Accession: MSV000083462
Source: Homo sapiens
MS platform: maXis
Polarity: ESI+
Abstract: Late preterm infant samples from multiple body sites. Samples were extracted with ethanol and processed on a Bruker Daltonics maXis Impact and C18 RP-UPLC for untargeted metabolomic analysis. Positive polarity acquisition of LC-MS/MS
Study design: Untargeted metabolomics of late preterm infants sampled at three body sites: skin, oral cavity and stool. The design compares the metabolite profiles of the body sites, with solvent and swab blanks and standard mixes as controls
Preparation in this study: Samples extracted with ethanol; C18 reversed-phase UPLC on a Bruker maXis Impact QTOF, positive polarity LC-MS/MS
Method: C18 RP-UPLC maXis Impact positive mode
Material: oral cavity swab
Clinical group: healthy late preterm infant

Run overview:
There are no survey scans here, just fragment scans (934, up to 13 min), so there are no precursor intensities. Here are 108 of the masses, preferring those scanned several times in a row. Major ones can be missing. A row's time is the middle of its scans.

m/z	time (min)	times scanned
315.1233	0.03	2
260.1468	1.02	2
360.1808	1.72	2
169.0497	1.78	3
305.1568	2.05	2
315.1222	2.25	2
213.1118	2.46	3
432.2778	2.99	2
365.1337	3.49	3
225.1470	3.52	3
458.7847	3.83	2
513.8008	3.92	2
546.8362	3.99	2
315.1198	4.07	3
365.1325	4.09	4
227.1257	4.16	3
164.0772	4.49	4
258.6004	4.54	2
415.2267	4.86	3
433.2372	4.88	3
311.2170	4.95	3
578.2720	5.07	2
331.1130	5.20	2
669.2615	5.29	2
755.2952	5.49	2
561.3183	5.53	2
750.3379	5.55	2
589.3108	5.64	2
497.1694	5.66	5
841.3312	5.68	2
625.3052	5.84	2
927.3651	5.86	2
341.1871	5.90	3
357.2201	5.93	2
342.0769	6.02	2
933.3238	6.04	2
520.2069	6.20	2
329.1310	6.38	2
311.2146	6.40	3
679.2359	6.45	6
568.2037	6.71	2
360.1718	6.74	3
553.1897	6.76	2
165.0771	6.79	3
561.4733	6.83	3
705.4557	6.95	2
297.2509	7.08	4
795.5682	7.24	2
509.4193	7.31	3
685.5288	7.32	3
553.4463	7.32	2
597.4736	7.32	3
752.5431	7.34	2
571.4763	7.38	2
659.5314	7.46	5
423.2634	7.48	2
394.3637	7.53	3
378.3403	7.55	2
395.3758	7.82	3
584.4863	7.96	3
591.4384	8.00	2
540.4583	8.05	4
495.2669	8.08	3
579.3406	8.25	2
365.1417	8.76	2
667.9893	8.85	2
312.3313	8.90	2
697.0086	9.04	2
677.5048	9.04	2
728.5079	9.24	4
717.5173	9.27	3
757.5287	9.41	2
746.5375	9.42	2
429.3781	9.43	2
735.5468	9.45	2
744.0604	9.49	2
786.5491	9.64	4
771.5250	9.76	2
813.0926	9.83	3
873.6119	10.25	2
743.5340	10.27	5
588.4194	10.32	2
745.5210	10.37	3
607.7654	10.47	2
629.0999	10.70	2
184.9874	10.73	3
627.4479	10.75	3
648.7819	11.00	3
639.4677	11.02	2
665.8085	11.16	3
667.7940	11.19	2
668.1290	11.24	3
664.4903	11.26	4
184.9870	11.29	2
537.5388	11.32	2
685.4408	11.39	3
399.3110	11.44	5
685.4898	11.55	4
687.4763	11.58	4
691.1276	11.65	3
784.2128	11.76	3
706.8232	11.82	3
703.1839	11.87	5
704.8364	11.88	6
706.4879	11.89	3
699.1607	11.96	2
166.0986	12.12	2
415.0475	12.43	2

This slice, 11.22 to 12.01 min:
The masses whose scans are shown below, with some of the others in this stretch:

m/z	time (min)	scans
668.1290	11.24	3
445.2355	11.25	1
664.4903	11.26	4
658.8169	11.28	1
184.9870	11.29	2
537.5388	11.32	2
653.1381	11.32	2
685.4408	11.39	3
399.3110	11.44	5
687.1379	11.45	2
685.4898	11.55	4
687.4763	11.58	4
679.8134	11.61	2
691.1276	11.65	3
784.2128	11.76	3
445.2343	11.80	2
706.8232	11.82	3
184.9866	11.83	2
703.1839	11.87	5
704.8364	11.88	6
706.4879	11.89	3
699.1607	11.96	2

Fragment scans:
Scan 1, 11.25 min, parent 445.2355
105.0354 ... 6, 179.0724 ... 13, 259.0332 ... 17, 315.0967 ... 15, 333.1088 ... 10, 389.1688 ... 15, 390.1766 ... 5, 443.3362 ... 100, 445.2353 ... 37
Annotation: Tentative composition C20H39NaO7P+. A better scan would help confirm this.

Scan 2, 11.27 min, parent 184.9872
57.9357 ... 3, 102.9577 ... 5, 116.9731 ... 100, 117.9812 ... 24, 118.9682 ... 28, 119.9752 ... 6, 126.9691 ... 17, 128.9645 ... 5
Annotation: Reads as inorganic or metal-containing ion. Confidence 0.80.

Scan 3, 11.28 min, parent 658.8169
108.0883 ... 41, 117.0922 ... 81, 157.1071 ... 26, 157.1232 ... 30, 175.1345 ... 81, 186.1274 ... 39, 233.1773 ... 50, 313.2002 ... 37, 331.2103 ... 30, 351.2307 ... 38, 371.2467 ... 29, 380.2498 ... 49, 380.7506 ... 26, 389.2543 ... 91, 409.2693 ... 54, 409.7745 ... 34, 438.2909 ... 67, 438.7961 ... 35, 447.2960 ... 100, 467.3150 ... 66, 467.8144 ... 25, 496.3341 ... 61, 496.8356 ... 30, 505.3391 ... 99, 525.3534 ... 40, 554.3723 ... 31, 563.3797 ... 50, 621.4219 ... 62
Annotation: No confident match or formula.

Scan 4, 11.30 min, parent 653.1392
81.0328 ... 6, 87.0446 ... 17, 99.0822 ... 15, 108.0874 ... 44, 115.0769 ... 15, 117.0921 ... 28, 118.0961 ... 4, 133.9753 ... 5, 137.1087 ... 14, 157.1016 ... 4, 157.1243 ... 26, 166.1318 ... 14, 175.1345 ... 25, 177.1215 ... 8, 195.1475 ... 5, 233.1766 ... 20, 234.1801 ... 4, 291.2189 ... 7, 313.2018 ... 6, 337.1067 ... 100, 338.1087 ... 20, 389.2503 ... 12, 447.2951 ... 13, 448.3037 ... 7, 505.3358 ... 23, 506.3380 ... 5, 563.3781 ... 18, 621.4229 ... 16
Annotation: Fragments with one fitting formula: 137.1087 C8H13N2+, 115.0769 C6H11O2+, 99.0822 C6H11O+, 87.0446 C4H7O2+.

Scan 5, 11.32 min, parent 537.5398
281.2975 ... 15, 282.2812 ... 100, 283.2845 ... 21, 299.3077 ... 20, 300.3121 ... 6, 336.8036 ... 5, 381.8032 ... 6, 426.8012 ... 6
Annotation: [M+H]+ of C34H68N2O2; a weak lead is N-[2-(hexadecanoylamino)ethyl]hexadecanamide, CCCCCCCCCCCCCCCC(=O)NCCNC(=O)CCCCCCCCCCCCCCC or something close to it. Confidence 0.66.
Peaks:
m/z 299.3077 C18H39N2O+
m/z 282.2812 C18H36NO+
m/z 281.2975 C18H37N2+

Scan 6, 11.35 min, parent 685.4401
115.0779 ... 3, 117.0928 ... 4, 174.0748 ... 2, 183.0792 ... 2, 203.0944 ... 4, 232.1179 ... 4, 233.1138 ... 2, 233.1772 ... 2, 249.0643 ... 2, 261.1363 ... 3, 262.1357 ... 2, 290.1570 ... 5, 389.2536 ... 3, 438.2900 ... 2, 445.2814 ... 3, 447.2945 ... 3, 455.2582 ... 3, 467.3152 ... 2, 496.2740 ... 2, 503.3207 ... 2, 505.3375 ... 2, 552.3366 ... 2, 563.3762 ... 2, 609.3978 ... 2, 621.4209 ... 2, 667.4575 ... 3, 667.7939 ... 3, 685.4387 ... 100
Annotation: Ion formula C42H63NaO4P+; adduct and structure open. This ion alone may not settle the call. Confidence 0.93.
Peaks:
m/z 685.4387 C42H63NaO4P+ (precursor)
m/z 505.3375 C28H51NaO4P+ (loss of C14H12)
m/z 447.2945 C25H45NaO3P+
m/z 249.0643 C11H15NaO3P+

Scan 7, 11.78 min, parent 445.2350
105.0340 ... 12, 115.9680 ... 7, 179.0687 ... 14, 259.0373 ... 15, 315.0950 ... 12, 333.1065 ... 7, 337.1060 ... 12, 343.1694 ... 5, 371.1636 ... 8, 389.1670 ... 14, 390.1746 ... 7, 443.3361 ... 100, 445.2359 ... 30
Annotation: Tentative composition C20H39NaO7P+.

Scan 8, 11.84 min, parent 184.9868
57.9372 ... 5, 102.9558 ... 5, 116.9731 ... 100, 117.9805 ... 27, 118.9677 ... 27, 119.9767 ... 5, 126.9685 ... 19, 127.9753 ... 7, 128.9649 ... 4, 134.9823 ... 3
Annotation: Reads as inorganic or metal-containing ion. Confidence 0.80.

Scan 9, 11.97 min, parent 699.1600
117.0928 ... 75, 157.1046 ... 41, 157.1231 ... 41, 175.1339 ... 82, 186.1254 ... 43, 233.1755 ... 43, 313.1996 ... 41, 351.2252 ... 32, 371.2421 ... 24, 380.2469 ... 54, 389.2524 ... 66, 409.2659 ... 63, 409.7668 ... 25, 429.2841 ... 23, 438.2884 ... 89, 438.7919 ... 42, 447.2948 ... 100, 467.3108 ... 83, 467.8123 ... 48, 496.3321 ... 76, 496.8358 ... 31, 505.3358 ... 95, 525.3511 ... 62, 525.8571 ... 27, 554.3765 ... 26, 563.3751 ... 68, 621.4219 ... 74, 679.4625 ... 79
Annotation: Fragments with one fitting formula: 117.0928 C6H13O2+.

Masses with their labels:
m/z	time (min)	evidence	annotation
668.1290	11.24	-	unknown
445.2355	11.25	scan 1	tentatively C20H39NaO7P+
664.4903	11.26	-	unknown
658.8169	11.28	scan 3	unknown
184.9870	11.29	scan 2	probably an inorganic or metal-containing ion
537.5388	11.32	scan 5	tentatively N-[2-(hexadecanoylamino)ethyl]hexadecanamide or an isomer, C34H68N2O2 [M+H]+, usually a lab contaminant
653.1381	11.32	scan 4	unknown
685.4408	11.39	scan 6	probably C42H63NaO4P+
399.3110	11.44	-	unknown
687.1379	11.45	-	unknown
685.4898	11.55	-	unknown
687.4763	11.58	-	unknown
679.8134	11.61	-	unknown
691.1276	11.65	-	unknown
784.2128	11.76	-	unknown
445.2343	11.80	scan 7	tentatively C20H39NaO7P+
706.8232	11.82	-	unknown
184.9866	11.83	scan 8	probably an inorganic or metal-containing ion
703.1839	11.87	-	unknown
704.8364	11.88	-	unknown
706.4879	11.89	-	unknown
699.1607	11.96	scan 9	unknown